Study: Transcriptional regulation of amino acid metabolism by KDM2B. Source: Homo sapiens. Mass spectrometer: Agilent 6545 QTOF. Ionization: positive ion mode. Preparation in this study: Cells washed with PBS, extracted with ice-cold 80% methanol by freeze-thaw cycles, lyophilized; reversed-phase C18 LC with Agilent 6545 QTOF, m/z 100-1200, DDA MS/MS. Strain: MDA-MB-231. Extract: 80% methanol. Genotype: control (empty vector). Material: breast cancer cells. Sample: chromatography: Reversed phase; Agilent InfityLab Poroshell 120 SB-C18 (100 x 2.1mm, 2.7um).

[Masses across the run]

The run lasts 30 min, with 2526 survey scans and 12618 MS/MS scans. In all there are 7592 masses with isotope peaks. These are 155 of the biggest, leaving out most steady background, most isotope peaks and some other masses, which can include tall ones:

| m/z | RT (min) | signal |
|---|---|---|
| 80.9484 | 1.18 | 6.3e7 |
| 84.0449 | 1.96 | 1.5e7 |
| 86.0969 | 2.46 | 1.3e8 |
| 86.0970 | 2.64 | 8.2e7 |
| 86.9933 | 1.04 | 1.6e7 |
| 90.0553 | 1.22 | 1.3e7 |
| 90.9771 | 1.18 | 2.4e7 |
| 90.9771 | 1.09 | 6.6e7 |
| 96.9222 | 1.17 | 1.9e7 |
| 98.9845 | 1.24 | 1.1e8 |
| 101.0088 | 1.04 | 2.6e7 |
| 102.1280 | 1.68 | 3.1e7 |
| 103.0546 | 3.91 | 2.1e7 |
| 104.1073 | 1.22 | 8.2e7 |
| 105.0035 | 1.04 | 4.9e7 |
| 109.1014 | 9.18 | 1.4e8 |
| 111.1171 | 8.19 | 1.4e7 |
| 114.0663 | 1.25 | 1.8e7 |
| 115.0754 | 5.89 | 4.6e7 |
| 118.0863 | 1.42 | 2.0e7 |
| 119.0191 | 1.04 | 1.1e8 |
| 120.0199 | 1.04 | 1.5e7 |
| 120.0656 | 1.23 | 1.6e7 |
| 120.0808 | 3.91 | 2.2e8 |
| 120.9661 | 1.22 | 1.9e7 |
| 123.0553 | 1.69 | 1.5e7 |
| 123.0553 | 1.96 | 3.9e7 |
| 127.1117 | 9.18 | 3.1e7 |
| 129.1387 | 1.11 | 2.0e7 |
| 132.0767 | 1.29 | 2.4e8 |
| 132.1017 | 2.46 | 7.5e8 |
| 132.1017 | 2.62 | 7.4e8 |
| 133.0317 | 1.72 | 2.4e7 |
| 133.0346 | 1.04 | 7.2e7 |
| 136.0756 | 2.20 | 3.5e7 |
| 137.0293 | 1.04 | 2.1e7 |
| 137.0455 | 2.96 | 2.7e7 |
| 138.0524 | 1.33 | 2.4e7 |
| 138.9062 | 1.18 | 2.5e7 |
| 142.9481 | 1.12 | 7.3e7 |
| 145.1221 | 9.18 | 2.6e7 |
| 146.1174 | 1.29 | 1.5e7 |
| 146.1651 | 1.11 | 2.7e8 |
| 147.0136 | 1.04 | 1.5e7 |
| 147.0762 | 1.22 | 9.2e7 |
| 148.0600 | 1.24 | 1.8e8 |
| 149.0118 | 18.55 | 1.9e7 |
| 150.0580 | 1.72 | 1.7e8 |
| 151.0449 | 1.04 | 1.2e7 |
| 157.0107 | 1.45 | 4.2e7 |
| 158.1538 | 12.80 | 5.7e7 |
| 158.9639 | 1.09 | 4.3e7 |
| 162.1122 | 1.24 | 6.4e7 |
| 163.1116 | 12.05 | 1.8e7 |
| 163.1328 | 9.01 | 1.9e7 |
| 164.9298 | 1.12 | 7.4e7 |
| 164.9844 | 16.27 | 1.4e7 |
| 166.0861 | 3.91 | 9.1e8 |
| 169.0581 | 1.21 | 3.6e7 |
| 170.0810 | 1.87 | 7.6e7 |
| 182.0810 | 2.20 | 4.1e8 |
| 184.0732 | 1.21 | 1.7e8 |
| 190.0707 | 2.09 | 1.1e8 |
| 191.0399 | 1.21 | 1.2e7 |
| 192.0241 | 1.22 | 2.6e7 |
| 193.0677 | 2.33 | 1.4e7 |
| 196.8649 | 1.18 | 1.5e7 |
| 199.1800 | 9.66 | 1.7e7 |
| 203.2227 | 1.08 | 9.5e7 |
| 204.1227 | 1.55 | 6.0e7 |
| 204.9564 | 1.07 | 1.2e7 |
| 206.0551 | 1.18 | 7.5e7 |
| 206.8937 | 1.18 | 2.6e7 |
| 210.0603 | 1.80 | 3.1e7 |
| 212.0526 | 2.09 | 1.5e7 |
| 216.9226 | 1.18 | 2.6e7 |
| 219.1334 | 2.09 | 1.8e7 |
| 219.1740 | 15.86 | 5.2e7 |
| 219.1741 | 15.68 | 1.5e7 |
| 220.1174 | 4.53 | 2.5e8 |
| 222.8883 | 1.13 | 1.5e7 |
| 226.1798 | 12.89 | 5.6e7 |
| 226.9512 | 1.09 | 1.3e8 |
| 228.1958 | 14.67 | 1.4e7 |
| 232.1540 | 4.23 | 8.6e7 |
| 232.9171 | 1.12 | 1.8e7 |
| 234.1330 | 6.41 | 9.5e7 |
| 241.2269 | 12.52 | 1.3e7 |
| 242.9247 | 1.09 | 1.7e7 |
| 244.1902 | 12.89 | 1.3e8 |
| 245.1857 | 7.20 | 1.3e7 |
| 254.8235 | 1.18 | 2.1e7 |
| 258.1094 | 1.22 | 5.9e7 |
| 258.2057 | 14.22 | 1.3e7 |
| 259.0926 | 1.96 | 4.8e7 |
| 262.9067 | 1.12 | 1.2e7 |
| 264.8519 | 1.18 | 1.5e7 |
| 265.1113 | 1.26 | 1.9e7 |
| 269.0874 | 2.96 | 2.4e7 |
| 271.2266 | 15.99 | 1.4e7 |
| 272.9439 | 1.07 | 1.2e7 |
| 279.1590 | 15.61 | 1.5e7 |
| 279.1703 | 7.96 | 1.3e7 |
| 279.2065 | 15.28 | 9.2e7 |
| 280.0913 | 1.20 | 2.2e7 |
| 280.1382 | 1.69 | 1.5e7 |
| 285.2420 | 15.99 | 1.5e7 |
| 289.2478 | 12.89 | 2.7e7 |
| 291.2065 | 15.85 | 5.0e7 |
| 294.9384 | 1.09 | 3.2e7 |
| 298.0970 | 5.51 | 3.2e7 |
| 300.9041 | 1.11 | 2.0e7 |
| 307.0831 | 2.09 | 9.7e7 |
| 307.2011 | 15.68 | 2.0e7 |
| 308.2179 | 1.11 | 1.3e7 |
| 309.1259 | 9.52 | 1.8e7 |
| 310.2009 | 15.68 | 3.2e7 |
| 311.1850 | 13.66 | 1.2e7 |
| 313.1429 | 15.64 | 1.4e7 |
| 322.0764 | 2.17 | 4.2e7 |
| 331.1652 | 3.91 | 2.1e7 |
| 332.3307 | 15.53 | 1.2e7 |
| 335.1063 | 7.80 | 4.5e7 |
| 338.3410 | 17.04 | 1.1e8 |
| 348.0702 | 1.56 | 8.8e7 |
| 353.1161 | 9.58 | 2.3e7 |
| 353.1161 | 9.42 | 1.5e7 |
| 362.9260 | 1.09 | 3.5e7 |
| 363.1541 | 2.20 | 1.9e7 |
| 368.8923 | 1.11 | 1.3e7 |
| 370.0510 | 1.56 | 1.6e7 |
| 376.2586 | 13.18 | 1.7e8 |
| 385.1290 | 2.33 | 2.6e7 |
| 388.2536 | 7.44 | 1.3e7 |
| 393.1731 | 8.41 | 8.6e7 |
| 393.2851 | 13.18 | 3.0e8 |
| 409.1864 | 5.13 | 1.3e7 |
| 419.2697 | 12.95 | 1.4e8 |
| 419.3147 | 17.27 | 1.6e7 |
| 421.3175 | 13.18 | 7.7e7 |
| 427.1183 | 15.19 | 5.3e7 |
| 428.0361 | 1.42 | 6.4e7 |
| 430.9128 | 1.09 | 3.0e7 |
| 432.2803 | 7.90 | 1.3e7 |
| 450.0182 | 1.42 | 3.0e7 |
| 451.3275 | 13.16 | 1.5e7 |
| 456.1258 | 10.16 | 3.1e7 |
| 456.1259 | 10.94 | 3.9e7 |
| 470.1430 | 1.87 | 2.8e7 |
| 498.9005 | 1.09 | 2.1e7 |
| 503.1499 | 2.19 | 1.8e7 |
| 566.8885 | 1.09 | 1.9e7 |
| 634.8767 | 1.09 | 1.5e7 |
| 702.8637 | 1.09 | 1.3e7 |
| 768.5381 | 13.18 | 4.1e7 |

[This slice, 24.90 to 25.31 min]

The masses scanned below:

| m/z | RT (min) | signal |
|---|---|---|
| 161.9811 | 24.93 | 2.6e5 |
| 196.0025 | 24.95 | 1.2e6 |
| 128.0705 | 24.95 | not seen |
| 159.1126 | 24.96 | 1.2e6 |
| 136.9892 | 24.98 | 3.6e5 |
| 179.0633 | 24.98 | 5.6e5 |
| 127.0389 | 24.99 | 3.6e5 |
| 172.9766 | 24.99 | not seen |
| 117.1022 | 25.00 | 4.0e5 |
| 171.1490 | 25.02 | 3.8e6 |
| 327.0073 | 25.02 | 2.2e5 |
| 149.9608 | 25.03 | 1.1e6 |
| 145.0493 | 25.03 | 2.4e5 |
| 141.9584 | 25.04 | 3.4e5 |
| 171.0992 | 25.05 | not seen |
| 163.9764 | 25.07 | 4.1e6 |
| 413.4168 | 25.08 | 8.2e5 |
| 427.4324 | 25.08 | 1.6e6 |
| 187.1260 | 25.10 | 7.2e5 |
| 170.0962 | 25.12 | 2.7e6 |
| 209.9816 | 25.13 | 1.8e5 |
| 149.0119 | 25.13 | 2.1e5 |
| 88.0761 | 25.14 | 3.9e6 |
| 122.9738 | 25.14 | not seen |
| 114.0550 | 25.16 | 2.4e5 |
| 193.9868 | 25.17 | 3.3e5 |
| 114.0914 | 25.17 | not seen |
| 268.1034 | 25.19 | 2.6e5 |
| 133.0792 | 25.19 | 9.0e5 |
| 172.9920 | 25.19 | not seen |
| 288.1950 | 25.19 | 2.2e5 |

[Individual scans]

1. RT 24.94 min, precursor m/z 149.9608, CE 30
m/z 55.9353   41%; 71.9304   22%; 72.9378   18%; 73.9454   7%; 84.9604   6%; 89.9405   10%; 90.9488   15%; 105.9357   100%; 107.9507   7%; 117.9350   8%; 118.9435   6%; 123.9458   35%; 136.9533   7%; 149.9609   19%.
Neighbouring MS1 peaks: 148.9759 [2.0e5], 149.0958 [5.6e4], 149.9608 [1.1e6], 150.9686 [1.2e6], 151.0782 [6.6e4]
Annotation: Likely inorganic or metal-containing ion.

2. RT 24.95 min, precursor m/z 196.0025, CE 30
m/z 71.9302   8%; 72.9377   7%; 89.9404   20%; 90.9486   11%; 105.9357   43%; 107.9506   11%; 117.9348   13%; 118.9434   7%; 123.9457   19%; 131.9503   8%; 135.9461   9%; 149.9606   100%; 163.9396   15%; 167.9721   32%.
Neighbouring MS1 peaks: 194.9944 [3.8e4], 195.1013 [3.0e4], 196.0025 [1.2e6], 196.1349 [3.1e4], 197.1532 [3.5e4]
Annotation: Likely inorganic or metal-containing ion.

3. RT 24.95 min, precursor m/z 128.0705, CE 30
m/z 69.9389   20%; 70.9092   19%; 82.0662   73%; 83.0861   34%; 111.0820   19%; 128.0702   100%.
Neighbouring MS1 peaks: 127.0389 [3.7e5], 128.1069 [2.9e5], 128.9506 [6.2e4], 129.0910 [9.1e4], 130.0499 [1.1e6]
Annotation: The ion is C6H10NO2+. This scan alone may not settle the call.

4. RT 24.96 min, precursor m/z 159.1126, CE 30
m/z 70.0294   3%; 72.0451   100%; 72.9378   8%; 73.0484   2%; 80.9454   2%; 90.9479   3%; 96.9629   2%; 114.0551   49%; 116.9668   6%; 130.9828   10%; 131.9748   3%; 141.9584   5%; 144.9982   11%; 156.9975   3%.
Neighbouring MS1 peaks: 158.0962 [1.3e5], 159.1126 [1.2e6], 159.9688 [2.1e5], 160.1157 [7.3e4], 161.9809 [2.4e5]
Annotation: [M+H]+ of C7H14N2O2; a weak lead is N,N-dimethylmorpholine-4-carboxamide, CN(C)C(=O)N1CCOCC1 or something close to it.
Assigned peaks:
- m/z 114.0551 C5H8NO2+
- m/z 72.0451 C3H6NO+
Possible structures for C7H14N2O2 [M+H]+ (probability):
- N,N-dimethylmorpholine-4-carboxamide, CN(C)C(=O)N1CCOCC1 48%
- other 52%

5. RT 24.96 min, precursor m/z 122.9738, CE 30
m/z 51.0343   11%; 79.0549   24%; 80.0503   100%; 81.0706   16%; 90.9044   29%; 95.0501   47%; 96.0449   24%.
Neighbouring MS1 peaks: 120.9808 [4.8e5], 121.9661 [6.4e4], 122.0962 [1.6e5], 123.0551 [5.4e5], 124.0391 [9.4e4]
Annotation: No annotation.

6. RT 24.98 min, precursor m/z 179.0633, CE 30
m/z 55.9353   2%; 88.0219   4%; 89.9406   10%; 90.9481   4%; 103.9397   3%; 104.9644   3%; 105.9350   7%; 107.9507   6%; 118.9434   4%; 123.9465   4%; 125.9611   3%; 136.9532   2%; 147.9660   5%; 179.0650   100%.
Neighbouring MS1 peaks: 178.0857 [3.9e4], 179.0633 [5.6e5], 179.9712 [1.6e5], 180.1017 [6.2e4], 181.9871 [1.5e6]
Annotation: Likely inorganic or metal-containing ion.

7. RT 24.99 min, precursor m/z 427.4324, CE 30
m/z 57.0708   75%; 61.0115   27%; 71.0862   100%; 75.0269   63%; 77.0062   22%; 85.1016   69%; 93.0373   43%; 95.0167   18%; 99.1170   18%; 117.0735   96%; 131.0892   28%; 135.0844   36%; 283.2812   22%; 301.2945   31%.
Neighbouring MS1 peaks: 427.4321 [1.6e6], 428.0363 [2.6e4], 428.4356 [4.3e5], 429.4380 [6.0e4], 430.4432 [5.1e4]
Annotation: Small ions: 99.1170 C7H15+, 85.1016 C6H13+, 71.0862 C5H11+.

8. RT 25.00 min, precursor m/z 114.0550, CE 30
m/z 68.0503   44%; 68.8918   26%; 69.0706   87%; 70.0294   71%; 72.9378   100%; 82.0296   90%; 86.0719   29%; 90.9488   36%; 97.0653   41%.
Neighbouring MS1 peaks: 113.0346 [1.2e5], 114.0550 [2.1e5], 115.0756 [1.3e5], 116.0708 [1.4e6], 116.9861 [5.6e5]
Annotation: Ion formula probably C5H8NO2+. May be an in-source fragment.

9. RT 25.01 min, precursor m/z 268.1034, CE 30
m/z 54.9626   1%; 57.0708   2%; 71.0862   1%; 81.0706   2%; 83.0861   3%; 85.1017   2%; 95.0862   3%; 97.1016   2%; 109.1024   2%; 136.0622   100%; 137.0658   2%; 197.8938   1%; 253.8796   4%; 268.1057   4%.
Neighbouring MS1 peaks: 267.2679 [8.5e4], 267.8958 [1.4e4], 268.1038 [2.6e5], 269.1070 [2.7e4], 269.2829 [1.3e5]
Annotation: [M+H]+ of C10H13N5O4; best candidate, uncertain: Adenosine, Nc1ncnc2c1ncn2C1OC(CO)C(O)C1O. Likely class: Purine nucleosides.
Assigned peaks:
- m/z 268.1057 C10H14N5O4+ precursor
- m/z 136.0622 C5H6N5+
Possible structures for C10H13N5O4 [M+H]+ (probability):
- Adenosine, Nc1ncnc2c1ncn2C1OC(CO)C(O)C1O 54%
- other 46%

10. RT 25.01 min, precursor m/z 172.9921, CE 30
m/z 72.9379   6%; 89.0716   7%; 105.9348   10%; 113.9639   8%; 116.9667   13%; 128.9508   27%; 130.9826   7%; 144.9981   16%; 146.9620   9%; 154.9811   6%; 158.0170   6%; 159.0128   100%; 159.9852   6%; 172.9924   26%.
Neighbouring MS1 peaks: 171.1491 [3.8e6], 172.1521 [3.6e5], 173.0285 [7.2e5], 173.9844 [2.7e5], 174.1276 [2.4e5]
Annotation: Likely inorganic or metal-containing ion.

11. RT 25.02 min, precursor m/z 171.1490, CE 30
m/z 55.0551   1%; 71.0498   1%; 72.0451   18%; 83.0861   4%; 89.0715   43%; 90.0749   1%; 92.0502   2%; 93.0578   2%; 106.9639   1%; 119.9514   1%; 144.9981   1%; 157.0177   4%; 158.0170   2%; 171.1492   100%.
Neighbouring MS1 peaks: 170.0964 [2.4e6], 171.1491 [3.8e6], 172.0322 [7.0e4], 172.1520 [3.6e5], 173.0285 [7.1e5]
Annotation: [M+H]+ of C9H18N2O; best candidate, uncertain: 3-Cyclohexyl-1,1-dimethylurea, CN(C)C(=O)NC1CCCCC1.
Assigned peaks:
- m/z 171.1492 C9H19N2O+ precursor
- m/z 92.0502 C6H6N+
- m/z 89.0715 C3H9N2O+
- m/z 83.0861 C6H11+
- m/z 72.0451 C3H6NO+
Possible structures for C9H18N2O [M+H]+ (probability):
- 3-Cyclohexyl-1,1-dimethylurea, CN(C)C(=O)NC1CCCCC1 65%
- other 35%

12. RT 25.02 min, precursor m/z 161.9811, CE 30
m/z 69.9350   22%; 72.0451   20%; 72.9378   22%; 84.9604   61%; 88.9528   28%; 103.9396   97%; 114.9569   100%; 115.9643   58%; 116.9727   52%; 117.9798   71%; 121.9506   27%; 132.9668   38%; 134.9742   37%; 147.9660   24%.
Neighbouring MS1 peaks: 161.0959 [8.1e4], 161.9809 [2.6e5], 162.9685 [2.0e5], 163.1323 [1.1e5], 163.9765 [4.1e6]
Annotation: Likely inorganic or metal-containing ion.

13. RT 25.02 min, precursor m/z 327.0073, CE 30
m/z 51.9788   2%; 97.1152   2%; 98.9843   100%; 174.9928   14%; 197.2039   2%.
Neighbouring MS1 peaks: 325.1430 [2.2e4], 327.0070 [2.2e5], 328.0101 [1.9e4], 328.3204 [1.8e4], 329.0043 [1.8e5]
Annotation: [M+H]+ of C9H18Cl3O4P; a weak lead is Tris(1-chloro-2-propyl)phosphate, CC(CCl)OP(=O)(OC(C)CCl)OC(C)CCl or something close to it. Likely class: Organic phosphoric acids and derivatives.
Possible structures for C9H18Cl3O4P [M+H]+ (probability):
- Tris(1-chloro-2-propyl)phosphate, CC(CCl)OP(=O)(OC(C)CCl)OC(C)CCl 40%
- Tris(2-chloropropyl) phosphate, CC(Cl)COP(=O)(OCC(C)Cl)OCC(C)Cl 11%
- other 49%

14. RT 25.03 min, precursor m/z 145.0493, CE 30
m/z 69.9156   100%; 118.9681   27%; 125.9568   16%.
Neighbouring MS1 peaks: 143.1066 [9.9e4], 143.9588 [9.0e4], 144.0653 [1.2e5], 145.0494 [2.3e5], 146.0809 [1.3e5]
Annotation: Ion formula probably C6H9O4+. Much of the strong signal is not assigned to this ion.

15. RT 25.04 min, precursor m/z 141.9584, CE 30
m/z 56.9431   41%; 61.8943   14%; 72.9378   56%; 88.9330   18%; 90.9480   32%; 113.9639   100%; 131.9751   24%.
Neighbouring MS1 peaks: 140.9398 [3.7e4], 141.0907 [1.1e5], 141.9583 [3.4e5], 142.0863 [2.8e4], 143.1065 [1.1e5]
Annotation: Likely inorganic or metal-containing ion.

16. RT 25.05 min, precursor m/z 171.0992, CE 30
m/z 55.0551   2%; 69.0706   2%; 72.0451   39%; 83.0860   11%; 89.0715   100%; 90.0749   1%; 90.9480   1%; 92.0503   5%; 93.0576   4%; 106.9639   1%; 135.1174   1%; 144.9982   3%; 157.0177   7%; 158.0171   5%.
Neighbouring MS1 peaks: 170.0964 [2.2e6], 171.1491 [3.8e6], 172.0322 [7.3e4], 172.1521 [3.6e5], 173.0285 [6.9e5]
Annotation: The ion is C12H12N+. What was isolated is the M+1 isotope of that ion.

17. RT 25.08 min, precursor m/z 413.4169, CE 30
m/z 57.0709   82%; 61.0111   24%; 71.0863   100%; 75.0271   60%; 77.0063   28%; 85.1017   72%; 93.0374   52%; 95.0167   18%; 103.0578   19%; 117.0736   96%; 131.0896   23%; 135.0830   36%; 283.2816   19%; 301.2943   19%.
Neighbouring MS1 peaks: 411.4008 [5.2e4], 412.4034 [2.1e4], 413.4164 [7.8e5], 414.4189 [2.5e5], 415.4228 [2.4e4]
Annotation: Small ions: 85.1017 C6H13+, 71.0863 C5H11+.

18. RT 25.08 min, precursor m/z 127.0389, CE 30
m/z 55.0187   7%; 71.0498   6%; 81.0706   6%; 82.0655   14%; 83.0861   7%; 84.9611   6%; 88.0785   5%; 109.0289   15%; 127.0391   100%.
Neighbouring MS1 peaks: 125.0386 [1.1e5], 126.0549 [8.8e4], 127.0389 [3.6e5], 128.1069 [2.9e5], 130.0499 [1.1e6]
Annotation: The ion is C6H7O3+.

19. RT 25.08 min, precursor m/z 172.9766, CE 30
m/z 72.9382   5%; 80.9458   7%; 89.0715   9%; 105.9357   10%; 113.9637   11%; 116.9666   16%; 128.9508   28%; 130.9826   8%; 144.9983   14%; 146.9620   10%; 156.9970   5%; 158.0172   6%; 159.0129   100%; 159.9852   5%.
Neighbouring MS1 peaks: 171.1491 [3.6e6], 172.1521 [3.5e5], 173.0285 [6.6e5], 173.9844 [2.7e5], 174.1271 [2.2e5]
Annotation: Likely inorganic or metal-containing ion.

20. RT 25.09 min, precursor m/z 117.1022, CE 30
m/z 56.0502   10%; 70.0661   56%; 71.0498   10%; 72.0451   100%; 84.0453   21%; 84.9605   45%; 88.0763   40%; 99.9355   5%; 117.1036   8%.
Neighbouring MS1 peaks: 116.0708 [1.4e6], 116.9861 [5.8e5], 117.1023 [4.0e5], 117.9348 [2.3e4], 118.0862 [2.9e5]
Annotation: Likely formula C5H12N2O ([M+H]+, ion C5H13N2O+). The spectrum may be mixed.
Assigned peaks:
- m/z 117.1036 C5H13N2O+ precursor
- m/z 88.0763 C4H10NO+
- m/z 72.0451 C3H6NO+
- m/z 71.0498 C4H7O+
- m/z 70.0661 C4H8N+
- m/z 56.0502 C3H6N+
Possible structures for C5H12N2O [M+H]+ (probability):
- Tetramethylurea, CN(C)C(=O)N(C)C 56%
- other 44%

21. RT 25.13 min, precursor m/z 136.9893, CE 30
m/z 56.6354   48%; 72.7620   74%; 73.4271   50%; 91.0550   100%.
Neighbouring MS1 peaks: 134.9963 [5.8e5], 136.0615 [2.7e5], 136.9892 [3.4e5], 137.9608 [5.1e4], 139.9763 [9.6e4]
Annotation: Likely inorganic or metal-containing ion. This scan alone may not settle the call.

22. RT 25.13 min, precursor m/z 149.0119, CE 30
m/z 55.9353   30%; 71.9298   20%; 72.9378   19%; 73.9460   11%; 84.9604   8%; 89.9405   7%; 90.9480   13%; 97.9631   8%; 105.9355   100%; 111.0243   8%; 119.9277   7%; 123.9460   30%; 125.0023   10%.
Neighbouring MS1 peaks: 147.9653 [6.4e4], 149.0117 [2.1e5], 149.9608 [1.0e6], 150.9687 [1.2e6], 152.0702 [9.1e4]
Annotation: Likely inorganic or metal-containing ion.

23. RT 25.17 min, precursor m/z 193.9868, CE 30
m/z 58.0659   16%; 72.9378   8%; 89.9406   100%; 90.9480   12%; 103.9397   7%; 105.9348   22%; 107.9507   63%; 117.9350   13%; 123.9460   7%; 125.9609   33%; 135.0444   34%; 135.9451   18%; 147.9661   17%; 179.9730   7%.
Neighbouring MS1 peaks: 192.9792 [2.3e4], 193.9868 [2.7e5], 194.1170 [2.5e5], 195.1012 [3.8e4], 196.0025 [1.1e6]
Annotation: Likely inorganic or metal-containing ion.

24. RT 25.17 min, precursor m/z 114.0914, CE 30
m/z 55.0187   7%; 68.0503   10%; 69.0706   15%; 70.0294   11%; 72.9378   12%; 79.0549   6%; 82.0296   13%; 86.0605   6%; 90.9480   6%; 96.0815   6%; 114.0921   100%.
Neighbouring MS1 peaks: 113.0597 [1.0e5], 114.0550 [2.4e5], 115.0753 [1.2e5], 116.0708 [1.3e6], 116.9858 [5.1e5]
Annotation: [M+H]+ of C6H11NO, probably Caprolactam, OC1=NCCCCC1.
Assigned peaks:
- m/z 114.0921 C6H12NO+ precursor
- m/z 96.0815 C6H10N+
- m/z 86.0605 C4H8NO+
- m/z 79.0549 C6H7+
- m/z 70.0294 C3H4NO+
- m/z 69.0706 C5H9+
- m/z 68.0503 C4H6N+
- m/z 55.0187 C3H3O+
Possible structures for C6H11NO [M+H]+ (probability):
- Caprolactam, OC1=NCCCCC1 78%
- other 22%

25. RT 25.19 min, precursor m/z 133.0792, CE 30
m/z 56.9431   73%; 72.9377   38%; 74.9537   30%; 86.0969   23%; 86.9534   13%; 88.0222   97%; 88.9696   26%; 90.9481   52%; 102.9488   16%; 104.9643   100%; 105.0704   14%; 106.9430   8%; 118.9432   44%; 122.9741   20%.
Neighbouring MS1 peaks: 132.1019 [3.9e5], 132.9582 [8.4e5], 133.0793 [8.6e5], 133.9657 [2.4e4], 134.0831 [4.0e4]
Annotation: Ion formula probably C5H13N2S+. Much of the strong signal is not assigned to this ion.

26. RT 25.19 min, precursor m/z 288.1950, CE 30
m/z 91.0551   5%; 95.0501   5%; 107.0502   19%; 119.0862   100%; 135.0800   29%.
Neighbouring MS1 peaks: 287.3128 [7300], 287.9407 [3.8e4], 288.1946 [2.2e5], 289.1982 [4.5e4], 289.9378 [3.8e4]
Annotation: Likely formula C18H22O2 ([M+NH4]+, ion C18H26NO2+). Likely class: Benzene and substituted derivatives.
Assigned peaks:
- m/z 135.0800 C9H11O+
- m/z 119.0862 C9H11+
- m/z 107.0502 C7H7O+
- m/z 95.0501 C6H7O+
- m/z 91.0551 C7H7+
Possible structures for C18H22O2 [M+NH4]+ (probability):
- Dicumyl peroxide, CC(C)(OOC(C)(C)c1ccccc1)c1ccccc1 10%
- other 90%

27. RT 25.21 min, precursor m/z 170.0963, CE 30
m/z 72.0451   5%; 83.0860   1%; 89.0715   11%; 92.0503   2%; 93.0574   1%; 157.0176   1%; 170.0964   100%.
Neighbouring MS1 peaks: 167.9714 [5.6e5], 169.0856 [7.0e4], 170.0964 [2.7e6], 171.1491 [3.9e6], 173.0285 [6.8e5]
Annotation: The ion is C12H12N+.

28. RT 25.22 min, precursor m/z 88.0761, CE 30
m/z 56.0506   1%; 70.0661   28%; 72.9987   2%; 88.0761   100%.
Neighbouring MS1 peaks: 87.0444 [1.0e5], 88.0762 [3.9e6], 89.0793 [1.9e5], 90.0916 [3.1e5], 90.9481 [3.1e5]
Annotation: The ion is C4H10NO+.
Assigned peaks:
- m/z 88.0761 C4H10NO+ precursor
- m/z 70.0661 C4H8N+
Possible structures (probability):
- Diethanolamine, OCCNCCO as [M+H-H2O]+ 28%
- 1,2-dimethylaziridin-2-ol, CN1CC1(C)O as [M+H]+ 5%
- 2-(1-Aziridinyl)ethanol, OCCN1CC1 as [M+H]+ 4%
- other 63%

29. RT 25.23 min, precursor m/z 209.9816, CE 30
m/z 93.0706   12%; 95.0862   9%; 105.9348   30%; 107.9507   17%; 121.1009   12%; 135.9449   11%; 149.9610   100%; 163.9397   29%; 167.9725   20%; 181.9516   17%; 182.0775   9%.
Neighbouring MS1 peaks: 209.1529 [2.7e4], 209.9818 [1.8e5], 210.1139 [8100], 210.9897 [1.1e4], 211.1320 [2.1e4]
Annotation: Likely inorganic or metal-containing ion.

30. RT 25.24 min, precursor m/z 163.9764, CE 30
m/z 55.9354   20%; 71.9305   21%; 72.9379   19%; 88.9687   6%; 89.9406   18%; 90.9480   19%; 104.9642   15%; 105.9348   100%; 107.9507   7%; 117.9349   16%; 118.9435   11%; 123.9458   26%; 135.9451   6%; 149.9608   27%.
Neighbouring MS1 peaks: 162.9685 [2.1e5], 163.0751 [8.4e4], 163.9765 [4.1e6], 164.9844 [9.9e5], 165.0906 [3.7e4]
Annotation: Likely inorganic or metal-containing ion.

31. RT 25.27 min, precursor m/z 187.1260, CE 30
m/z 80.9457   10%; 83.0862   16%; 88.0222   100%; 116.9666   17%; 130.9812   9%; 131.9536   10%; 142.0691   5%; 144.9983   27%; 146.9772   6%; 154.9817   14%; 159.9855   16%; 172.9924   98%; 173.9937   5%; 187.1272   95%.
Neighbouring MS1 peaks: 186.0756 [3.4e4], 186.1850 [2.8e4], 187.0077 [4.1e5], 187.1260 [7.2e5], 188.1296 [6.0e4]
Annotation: Likely formula C9H18N2S ([M+H]+, ion C9H19N2S+).

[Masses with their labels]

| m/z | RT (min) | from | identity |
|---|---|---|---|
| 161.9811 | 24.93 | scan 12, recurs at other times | probably an inorganic or metal-containing ion (perhaps background, or a peak's tail) |
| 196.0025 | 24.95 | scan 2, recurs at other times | probably an inorganic or metal-containing ion (perhaps background, or a peak's tail) |
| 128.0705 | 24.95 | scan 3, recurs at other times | probably C6H10NO2+ (not in the survey scan, so doubtful) (perhaps background, or a peak's tail) |
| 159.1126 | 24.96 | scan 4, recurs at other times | tentatively N,N-dimethylmorpholine-4-carboxamide or an isomer, C7H14N2O2 [M+H]+ (perhaps background, or a peak's tail) |
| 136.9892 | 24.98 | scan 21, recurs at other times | probably an inorganic or metal-containing ion (perhaps background, or a peak's tail) |
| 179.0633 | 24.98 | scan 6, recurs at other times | probably an inorganic or metal-containing ion (perhaps background, or a peak's tail) |
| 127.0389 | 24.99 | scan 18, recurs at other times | probably C6H7O3+ (perhaps background, or a peak's tail) |
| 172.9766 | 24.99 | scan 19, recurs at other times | probably an inorganic or metal-containing ion (not in the survey scan, so doubtful) (perhaps background, or a peak's tail) |
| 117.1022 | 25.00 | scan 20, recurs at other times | probably C5H12N2O [M+H]+ (the spectrum may be mixed) (perhaps background, or a peak's tail) |
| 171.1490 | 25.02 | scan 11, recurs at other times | tentatively 3-Cyclohexyl-1,1-dimethylurea, C9H18N2O [M+H]+ (perhaps background, or a peak's tail) |
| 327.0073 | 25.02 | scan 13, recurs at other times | tentatively Tris(1-chloro-2-propyl)phosphate or an isomer, C9H18Cl3O4P [M+H]+, usually a lab contaminant (perhaps background, or a peak's tail) |
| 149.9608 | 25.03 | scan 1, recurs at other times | probably an inorganic or metal-containing ion (perhaps background, or a peak's tail) |
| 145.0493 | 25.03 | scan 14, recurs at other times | tentatively C6H9O4+ (the spectrum may be mixed) (perhaps background, or a peak's tail) |
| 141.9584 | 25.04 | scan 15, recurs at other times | probably an inorganic or metal-containing ion (perhaps background, or a peak's tail) |
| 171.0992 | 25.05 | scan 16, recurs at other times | perhaps an isotope peak of C12H12N+ (not in the survey scan, so doubtful) (perhaps background, or a peak's tail) |
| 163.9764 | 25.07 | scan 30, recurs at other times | probably an inorganic or metal-containing ion (perhaps background, or a peak's tail) |
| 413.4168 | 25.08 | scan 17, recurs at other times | unlabelled (perhaps background, or a peak's tail) |
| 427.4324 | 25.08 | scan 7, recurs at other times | unlabelled (perhaps background, or a peak's tail) |
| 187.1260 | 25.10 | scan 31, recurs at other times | probably C9H18N2S [M+H]+ (perhaps background, or a peak's tail) |
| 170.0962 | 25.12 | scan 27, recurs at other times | probably C12H12N+ (perhaps background, or a peak's tail) |
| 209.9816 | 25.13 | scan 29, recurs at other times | probably an inorganic or metal-containing ion (perhaps background, or a peak's tail) |
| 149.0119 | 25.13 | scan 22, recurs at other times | probably an inorganic or metal-containing ion (perhaps background, or a peak's tail) |
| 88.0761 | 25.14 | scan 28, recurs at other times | C4H10NO+ (perhaps background, or a peak's tail) |
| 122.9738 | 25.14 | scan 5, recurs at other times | unlabelled (perhaps background, or a peak's tail) |
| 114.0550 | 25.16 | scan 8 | tentatively C5H8NO2+ |
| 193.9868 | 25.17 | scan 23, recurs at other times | probably an inorganic or metal-containing ion (perhaps background, or a peak's tail) |
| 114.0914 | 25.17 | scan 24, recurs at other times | likely Caprolactam, C6H11NO [M+H]+, usually a lab contaminant (not in the survey scan, so doubtful) (perhaps background, or a peak's tail) |
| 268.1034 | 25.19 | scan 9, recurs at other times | tentatively Adenosine, C10H13N5O4 [M+H]+ (perhaps background, or a peak's tail) |
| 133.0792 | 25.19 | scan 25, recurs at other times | tentatively C5H13N2S+ (the spectrum may be mixed) (perhaps background, or a peak's tail) |
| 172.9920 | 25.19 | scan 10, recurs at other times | probably an inorganic or metal-containing ion (not in the survey scan, so doubtful) (perhaps background, or a peak's tail) |
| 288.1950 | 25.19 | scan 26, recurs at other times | probably C18H22O2 [M+NH4]+ (perhaps background, or a peak's tail) |